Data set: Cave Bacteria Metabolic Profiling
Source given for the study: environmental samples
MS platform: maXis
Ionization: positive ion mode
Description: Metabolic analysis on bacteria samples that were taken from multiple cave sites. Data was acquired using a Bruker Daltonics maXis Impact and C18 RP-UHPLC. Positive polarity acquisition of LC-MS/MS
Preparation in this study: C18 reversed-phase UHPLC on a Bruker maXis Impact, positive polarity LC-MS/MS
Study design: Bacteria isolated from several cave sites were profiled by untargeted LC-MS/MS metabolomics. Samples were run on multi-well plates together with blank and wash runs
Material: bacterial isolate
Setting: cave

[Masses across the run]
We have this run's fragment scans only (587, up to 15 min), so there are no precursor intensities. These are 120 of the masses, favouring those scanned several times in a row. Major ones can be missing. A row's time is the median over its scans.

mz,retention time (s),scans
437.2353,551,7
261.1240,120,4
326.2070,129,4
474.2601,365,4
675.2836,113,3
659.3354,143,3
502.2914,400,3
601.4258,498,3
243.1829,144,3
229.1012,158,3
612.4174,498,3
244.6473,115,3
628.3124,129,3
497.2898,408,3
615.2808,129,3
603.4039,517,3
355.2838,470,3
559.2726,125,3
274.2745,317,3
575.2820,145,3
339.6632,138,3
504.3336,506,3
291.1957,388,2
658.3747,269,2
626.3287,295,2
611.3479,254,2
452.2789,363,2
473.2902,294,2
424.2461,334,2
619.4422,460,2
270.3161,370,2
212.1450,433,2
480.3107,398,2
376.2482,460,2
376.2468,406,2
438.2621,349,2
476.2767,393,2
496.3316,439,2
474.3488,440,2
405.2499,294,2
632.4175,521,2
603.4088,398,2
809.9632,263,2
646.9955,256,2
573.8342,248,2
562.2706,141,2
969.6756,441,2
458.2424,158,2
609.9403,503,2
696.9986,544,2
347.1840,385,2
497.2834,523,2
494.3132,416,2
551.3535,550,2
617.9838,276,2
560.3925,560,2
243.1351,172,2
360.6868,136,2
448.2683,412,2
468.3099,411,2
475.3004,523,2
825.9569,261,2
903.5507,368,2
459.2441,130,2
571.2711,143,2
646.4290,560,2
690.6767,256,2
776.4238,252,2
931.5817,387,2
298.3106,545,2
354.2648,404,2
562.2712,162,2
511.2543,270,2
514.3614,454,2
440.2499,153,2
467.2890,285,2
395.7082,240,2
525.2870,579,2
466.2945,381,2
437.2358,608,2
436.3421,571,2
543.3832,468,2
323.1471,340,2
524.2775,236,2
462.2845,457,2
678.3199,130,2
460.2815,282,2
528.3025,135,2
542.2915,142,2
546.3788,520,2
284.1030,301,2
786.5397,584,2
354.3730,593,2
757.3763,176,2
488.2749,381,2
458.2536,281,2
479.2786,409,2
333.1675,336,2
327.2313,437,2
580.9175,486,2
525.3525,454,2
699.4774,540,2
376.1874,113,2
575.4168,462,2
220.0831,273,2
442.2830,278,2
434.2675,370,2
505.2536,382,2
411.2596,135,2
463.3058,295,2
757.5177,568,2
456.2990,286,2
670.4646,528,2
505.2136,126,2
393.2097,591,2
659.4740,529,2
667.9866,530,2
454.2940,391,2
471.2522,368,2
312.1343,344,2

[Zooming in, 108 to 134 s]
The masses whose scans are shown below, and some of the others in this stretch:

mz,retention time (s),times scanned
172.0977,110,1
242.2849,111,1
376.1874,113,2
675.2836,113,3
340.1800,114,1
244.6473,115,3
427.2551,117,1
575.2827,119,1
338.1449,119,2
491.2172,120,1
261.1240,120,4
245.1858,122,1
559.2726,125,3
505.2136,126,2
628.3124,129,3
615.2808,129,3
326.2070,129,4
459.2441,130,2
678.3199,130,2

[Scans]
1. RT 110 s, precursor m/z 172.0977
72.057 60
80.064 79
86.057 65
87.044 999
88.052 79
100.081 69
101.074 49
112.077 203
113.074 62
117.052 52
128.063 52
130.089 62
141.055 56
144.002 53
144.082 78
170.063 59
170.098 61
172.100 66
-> The ion is C8H14NO3+. A better scan would help confirm this. Confidence 0.96.
Peak formulas, by exact mass: 141.055: C7H9O3+ loss of CH5N; 112.077: C6H10NO+ loss of C2H4O2; 87.044: C4H7O2+ loss of C4H7NO

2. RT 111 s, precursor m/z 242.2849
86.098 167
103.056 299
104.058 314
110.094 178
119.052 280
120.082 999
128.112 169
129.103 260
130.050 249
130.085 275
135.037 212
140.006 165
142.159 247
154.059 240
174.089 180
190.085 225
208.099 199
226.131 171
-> Best ion formula, uncertain: C16H36N+. Some main peaks are unassigned, so the spectrum may be mixed.

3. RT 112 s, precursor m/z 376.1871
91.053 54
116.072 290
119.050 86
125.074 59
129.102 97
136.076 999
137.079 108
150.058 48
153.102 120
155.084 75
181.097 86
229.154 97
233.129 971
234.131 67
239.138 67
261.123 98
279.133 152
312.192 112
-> [M+H]+ of C19H25N3O5; a weak lead is Pro-Tyr-Pro, O=C(NC(Cc1ccc(O)cc1)C(=O)N1CCCC1C(=O)O)C1CCCN1 or something close to it. Confidence 0.60.
Peak formulas, by exact mass: 279.133: C14H19N2O4+ loss of C5H7NO; 261.123: C14H17N2O3+; 239.138: C12H19N2O3+; 233.129: C13H17N2O2+; 229.154: C11H21N2O3+; 181.097: C9H13N2O2+; 153.102: C8H13N2O+; 136.076: C8H10NO+; 129.102: C6H13N2O+; 119.050: C8H7O+; 116.072: C5H10NO2+; 91.053: C7H7+

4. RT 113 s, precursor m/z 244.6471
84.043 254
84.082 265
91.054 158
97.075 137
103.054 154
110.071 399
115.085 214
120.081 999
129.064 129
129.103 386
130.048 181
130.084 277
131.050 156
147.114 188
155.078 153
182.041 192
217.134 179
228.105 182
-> No confident formula. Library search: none.

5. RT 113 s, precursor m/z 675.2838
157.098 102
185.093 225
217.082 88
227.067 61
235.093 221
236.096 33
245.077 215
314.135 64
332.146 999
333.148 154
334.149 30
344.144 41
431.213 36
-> C27H43N6O14+; most likely C27H42N6O14 as [M+H]+. No structure assigned. Confidence 0.99. Class: Polypeptides.
Peak formulas, by exact mass: 314.135: C13H20N3O6+; 185.093: C8H13N2O3+; 157.098: C7H13N2O2+

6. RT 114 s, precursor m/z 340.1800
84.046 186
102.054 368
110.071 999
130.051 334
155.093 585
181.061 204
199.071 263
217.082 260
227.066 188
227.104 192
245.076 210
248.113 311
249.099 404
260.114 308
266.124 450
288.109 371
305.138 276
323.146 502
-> Reads as metal adduct ion. Confidence 0.62.

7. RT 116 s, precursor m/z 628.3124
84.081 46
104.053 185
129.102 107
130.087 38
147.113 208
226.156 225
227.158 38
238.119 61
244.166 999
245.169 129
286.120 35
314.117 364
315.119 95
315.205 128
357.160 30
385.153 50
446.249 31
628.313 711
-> C27H46N7O8S+; most likely C27H45N7O8S as [M+H]+. No structure assigned. Confidence 0.95. Class: Polypeptides.
Candidates for C27H45N7O8S [M+H]+, with the chance of each: CSCCC(NC(=O)C(C)NC(=O)C1CCC(=O)N1)C(=O)NC(C)C(=O)N1CCCC1C(=O)NC(CCCCN)C(=O)O (in silico): 0.20; none of these: 0.80
Peak formulas, by exact mass: 628.313: precursor; 244.166: C11H22N3O3+; 226.156: C11H20N3O2+; 147.113: C6H15N2O2+; 129.102: C6H13N2O+; 104.053: C4H10NS+; 84.081: C5H10N+

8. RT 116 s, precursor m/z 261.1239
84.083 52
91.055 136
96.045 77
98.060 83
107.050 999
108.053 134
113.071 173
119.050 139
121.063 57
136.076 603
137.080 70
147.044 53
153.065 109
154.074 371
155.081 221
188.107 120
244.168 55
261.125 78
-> [M+H]+ of C14H16N2O3. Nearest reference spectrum cyclo(tyrosyl-prolyl), O=C1C(Cc2ccc(O)cc2)N=C(O)C2CCCN12; the fit is partial, so an isomer is as likely.
Peak formulas, by exact mass: 261.125: precursor; 188.107: C12H14NO+ loss of C2H3NO2; 155.081: C7H11N2O2+; 153.065: C7H9N2O2+; 147.044: C9H7O2+; 136.076: C8H10NO+; 119.050: C8H7O+; 113.071: C5H9N2O+; 107.050: C7H7O+; 98.060: C5H8NO+; 91.055: C7H7+

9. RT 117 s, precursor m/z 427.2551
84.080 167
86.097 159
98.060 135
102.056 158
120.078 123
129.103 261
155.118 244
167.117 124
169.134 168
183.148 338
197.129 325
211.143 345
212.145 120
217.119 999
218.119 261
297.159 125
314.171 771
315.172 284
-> Best ion formula, uncertain: C20H35N4O6+. Confidence 0.58.
Peak formulas, by exact mass: 314.171: C14H24N3O5+; 217.119: C9H17N2O4+; 211.143: C11H19N2O2+; 197.129: C10H17N2O2+; 183.148: C10H19N2O+; 169.134: C9H17N2O+; 167.117: C9H15N2O+; 155.118: C8H15N2O+; 129.103: C6H13N2O+; 120.078: C3H10N3O2+; 102.056: C4H8NO2+; 98.060: C5H8NO+; 86.097: C5H12N+; 84.080: C5H10N+

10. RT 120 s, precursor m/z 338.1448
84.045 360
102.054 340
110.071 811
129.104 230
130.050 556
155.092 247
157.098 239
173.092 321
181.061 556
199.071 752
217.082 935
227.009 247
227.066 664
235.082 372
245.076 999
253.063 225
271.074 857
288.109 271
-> By mass alone: 129.104 C6H13N2O+, 102.054 C4H8NO2+, 84.045 C4H6NO+. Commonly read as 84.045 (glutamate or glutamine fragment), though other structures fit. No confident formula. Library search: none.

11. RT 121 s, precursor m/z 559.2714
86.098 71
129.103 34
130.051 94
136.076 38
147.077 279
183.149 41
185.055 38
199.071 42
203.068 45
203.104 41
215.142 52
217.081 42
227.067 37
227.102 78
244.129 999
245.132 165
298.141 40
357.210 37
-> C23H39N6O10+; most likely C23H38N6O10 as [M+H]+. No structure assigned. Confidence 0.95. Class: Polypeptides.
Peak formulas, by exact mass: 244.129: C10H18N3O4+; 183.149: C10H19N2O+; 147.077: C5H11N2O3+; 130.051: C5H8NO3+; 86.098: C5H12N+

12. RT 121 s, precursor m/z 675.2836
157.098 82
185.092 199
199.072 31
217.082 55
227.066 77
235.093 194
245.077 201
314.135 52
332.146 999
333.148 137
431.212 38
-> C27H43N6O14+; most likely C27H42N6O14 as [M+H]+. No structure assigned. Confidence 0.99. Class: Polypeptides.
Peak formulas, by exact mass: 185.092: C8H13N2O3+; 157.098: C7H13N2O2+

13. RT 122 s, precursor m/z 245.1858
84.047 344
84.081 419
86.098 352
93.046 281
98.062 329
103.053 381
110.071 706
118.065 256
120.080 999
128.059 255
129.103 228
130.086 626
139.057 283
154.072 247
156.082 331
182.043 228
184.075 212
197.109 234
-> By mass alone: 86.098 C5H12N+, 84.081 C5H10N+. Commonly read as 84.081 (lysine or pipecolate immonium), though other structures fit. Tentative formulas, best first: C12H25N2O3+, score 0.22. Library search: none.

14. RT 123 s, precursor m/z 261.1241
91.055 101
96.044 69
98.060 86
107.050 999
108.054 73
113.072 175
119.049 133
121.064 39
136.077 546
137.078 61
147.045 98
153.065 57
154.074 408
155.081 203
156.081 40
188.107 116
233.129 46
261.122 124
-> cyclo(tyrosyl-prolyl), C14H16N2O3, [M+H]+, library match (level 2). SMILES C1CC2C(O)=NC(Cc3ccc(O)cc3)C(=O)N2C1. Class: Organic acids and derivatives / Carboxylic acids and derivatives.
Peak formulas, by exact mass: 261.122: precursor; 233.129: C13H17N2O2+ loss of CO; 188.107: C12H14NO+ loss of C2H3NO2; 155.081: C7H11N2O2+ from *C1N=C(O)C2CCCN2C1=O; 153.065: C7H9N2O2+ from *C1N=C(O)C2CCCN2C1=O; 147.045: C9H7O2+; 136.077: C8H10NO+ tyrosine immonium; 121.064: C8H9O+; 119.049: C8H7O+; 113.072: C5H9N2O+; 107.050: C7H7O+ hydroxybenzyl; 98.060: C5H8NO+; 96.044: C5H6NO+; 91.055: C7H7+ benzyl/tropylium

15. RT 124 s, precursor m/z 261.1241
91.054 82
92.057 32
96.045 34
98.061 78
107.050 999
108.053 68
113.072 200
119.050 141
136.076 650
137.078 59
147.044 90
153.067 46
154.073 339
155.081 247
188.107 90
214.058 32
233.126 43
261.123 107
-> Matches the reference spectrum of cyclo(tyrosyl-prolyl). Formula C14H16N2O3, ion [M+H]+, structure O=C1C(Cc2ccc(O)cc2)N=C(O)C2CCCN12.
Peak formulas, by exact mass: 261.123: precursor; 233.126: C13H17N2O2+ loss of CO; 188.107: C12H14NO+ loss of C2H3NO2; 155.081: C7H11N2O2+ from *C1N=C(O)C2CCCN2C1=O; 153.067: C7H9N2O2+ from *C1N=C(O)C2CCCN2C1=O; 147.044: C9H7O2+; 136.076: C8H10NO+ tyrosine immonium; 119.050: C8H7O+; 113.072: C5H9N2O+; 107.050: C7H7O+ hydroxybenzyl; 98.061: C5H8NO+; 96.045: C5H6NO+; 91.054: C7H7+ benzyl/tropylium

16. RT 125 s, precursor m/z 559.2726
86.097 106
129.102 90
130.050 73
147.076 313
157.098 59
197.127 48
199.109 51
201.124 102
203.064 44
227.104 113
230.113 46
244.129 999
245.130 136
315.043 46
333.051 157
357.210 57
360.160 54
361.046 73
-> C23H39N6O10+; most likely C23H38N6O10 as [M+H]+. No structure assigned. Confidence 0.94. Class: Polypeptides.
Peak formulas, by exact mass: 360.160: C11H26N3O10+; 315.043: C11H11N2O9+; 244.129: C10H18N3O4+; 230.113: C9H16N3O4+; 201.124: C9H17N2O3+; 199.109: C9H15N2O3+; 197.127: C10H17N2O2+; 157.098: C7H13N2O2+; 147.076: C5H11N2O3+; 130.050: C5H8NO3+; 129.102: C6H13N2O+; 86.097: C5H12N+

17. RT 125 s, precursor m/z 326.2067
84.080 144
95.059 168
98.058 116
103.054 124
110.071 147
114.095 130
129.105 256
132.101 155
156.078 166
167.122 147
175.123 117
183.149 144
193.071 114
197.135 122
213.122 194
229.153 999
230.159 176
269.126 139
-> C16H28N3O4+; most likely C16H27N3O4 as [M+H]+. No structure assigned. A better scan would help confirm this. Confidence 0.76.
Candidates for C16H27N3O4 [M+H]+, with the chance of each: Pro-Pro-Ile, CCC(C)C(NC(=O)C1CCCN1C(=O)C1CCCN1)C(=O)O: 0.10; CC(C)C(NC(=O)C1CCN(C(=O)C2CCCN2)CC1)C(=O)O: 0.03; none of these: 0.87
Peak formulas, by exact mass: 229.153: C11H21N2O3+ loss of C5H7NO; 213.122: C10H17N2O3+; 197.135: C15H17+; 183.149: C10H19N2O+; 175.123: C11H15N2+; 156.078: C6H10N3O2+; 132.101: C6H14NO2+; 110.071: C5H8N3+; 103.054: C8H7+; 95.059: C5H7N2+; 84.080: C5H10N+

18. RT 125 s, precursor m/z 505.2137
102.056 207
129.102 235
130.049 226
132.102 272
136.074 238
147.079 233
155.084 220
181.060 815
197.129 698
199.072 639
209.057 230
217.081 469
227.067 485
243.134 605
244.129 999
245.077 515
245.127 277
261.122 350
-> C20H33N4O11+; most likely C20H32N4O11 as [M+H]+. No structure assigned. Confidence 0.95.
Peak formulas, by exact mass: 245.077: C9H13N2O6+; 244.129: C10H18N3O4+; 243.134: C11H19N2O4+; 227.067: C9H11N2O5+; 217.081: C8H13N2O5+; 209.057: C9H9N2O4+; 199.072: C8H11N2O4+; 197.129: C10H17N2O2+; 181.060: C8H9N2O3+; 155.084: C12H11+; 132.102: C6H14NO2+; 130.049: C5H8NO3+; 129.102: C6H13N2O+; 102.056: C4H8NO2+

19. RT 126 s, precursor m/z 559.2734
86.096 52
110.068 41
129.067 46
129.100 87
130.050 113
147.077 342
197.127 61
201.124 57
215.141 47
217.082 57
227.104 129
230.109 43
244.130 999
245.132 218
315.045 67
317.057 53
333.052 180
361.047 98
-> C23H39N6O10+; most likely C23H38N6O10 as [M+H]+. No structure assigned. Confidence 0.95. Class: Polypeptides.
Peak formulas, by exact mass: 315.045: C11H11N2O9+; 244.130: C10H18N3O4+; 215.141: C10H19N2O3+; 201.124: C9H17N2O3+; 147.077: C5H11N2O3+; 130.050: C5H8NO3+; 129.067: C5H9N2O2+; 86.096: C5H12N+

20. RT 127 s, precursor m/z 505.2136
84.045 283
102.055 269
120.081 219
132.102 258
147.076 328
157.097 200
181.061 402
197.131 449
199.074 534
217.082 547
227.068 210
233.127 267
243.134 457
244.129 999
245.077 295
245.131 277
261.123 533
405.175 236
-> C20H33N4O11+; most likely C20H32N4O11 as [M+H]+. No structure assigned. A better scan would help confirm this. Confidence 0.93.
Peak formulas, by exact mass: 245.077: C9H13N2O6+; 244.129: C10H18N3O4+; 243.134: C11H19N2O4+; 227.068: C9H11N2O5+; 217.082: C8H13N2O5+; 181.061: C8H9N2O3+; 157.097: C7H13N2O2+; 147.076: C5H11N2O3+; 132.102: C6H14NO2+; 120.081: C8H10N+; 102.055: C4H8NO2+; 84.045: C4H6NO+

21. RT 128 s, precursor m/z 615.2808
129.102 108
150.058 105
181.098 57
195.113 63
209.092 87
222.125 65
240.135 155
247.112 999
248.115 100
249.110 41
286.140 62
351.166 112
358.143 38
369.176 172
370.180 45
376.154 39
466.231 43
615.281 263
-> C26H43N6O9S+; most likely C26H42N6O9S as [M+H]+. No structure assigned. Confidence 0.93. Class: Polypeptides.
Candidates for C26H42N6O9S [M+H]+, with the chance of each: CSCCC(NC(=O)C1CCCN1C(=O)C(CCC(=O)O)NC(=O)C(CCCCN)NC(=O)C1CCC(=O)N1)C(=O)O (in silico): 0.23; none of these: 0.77
Peak formulas, by exact mass: 615.281: precursor; 240.135: C11H18N3O3+; 209.092: C10H13N2O3+; 195.113: C10H15N2O2+; 181.098: C9H13N2O2+; 150.058: C5H12NO2S+; 129.102: C6H13N2O+

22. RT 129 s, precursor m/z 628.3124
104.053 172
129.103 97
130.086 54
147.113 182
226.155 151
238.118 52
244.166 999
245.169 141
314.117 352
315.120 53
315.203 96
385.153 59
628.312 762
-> C27H46N7O8S+; most likely C27H45N7O8S as [M+H]+. No structure assigned. Confidence 0.96. Class: Polypeptides.
Candidates for C27H45N7O8S [M+H]+, with the chance of each: CSCCC(NC(=O)C(C)NC(=O)C1CCC(=O)N1)C(=O)NC(C)C(=O)N1CCCC1C(=O)NC(CCCCN)C(=O)O (in silico): 0.20; none of these: 0.80
Peak formulas, by exact mass: 628.312: precursor; 244.166: C11H22N3O3+; 238.118: C11H16N3O3+; 226.155: C11H20N3O2+; 147.113: C6H15N2O2+; 130.086: C6H12NO2+; 129.103: C6H13N2O+; 104.053: C4H10NS+

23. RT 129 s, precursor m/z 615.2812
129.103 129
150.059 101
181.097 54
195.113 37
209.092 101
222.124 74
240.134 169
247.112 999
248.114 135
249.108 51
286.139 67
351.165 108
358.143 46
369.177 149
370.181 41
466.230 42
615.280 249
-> C26H43N6O9S+; most likely C26H42N6O9S as [M+H]+. No structure assigned. Confidence 0.94. Class: Polypeptides.
Candidates for C26H42N6O9S [M+H]+, with the chance of each: CSCCC(NC(=O)C1CCCN1C(=O)C(CCC(=O)O)NC(=O)C(CCCCN)NC(=O)C1CCC(=O)N1)C(=O)O (in silico): 0.23; none of these: 0.77
Peak formulas, by exact mass: 615.280: precursor; 240.134: C11H18N3O3+; 222.124: C11H16N3O2+; 209.092: C10H13N2O3+; 181.097: C9H13N2O2+; 150.059: C5H12NO2S+; 129.103: C6H13N2O+

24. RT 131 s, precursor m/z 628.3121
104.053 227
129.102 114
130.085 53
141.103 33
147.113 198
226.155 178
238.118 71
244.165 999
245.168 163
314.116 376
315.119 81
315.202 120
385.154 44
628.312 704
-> C27H46N7O8S+; most likely C27H45N7O8S as [M+H]+. No structure assigned. Confidence 0.96. Class: Polypeptides.
Candidates for C27H45N7O8S [M+H]+, with the chance of each: CSCCC(NC(=O)C(C)NC(=O)C1CCC(=O)N1)C(=O)NC(C)C(=O)N1CCCC1C(=O)NC(CCCCN)C(=O)O (in silico): 0.20; none of these: 0.80
Peak formulas, by exact mass: 628.312: precursor; 244.165: C11H22N3O3+; 238.118: C11H16N3O3+; 226.155: C11H20N3O2+; 147.113: C6H15N2O2+; 129.102: C6H13N2O+; 104.053: C4H10NS+

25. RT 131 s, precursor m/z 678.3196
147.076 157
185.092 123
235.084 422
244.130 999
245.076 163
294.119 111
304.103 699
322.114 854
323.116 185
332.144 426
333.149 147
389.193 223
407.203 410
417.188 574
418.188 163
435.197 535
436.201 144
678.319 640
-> Best ion formula, uncertain: C29H44N9O10+. Confidence 0.61.
Peak formulas, by exact mass: 678.319: precursor; 185.092: C8H13N2O3+; 147.076: C5H11N2O3+

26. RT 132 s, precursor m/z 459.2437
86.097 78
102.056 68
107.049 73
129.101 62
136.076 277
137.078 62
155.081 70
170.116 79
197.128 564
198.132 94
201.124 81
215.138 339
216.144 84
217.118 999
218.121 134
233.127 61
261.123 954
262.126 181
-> C20H35N4O8+; most likely C20H34N4O8 as [M+H]+. No structure assigned. Confidence 0.95. Class: Polypeptides.
Candidates for C20H34N4O8 [M+H]+, with the chance of each: CCC(C)C(NC(=O)C(N)CCC(=O)O)C(=O)N1CCCC1C(=O)NC(C(=O)O)C(C)O (in silico): 0.09; CC(C)CC(NC(=O)C(N)CCC(=O)O)C(=O)N1CCCC1C(=O)NC(C(=O)O)C(C)O (in silico): 0.06; none of these: 0.85
Peak formulas, by exact mass: 233.127: C13H17N2O2+; 217.118: C9H17N2O4+; 215.138: C10H19N2O3+; 201.124: C9H17N2O3+; 197.128: C10H17N2O2+; 155.081: C7H11N2O2+; 136.076: C8H10NO+; 129.101: C6H13N2O+; 107.049: C7H7O+; 102.056: C4H8NO2+; 86.097: C5H12N+

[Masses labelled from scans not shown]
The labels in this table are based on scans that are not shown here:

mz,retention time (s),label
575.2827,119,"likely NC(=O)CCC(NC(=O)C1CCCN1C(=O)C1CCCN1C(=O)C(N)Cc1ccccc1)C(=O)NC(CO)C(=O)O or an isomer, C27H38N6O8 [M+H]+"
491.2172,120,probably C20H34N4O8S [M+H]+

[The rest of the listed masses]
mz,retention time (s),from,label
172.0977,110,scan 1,probably C8H14NO3+
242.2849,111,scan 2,tentatively C16H36N+ (the spectrum may be mixed)
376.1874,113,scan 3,"tentatively Pro-Tyr-Pro or an isomer, C19H25N3O5 [M+H]+"
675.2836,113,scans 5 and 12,probably C27H42N6O14 [M+H]+
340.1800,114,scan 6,probably a metal adduct ion
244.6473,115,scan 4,unassigned
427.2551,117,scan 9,tentatively C20H35N4O6+
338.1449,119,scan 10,unassigned
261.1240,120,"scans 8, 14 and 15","putatively cyclo(tyrosyl-prolyl), C14H16N2O3 [M+H]+"
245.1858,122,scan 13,unassigned
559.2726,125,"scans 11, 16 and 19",probably C23H38N6O10 [M+H]+
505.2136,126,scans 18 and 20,probably C20H32N4O11 [M+H]+
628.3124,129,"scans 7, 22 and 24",probably C27H45N7O8S [M+H]+
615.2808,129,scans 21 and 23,probably C26H42N6O9S [M+H]+
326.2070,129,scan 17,probably C16H27N3O4 [M+H]+
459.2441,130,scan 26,probably C20H34N4O8 [M+H]+
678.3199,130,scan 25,tentatively C29H44N9O10+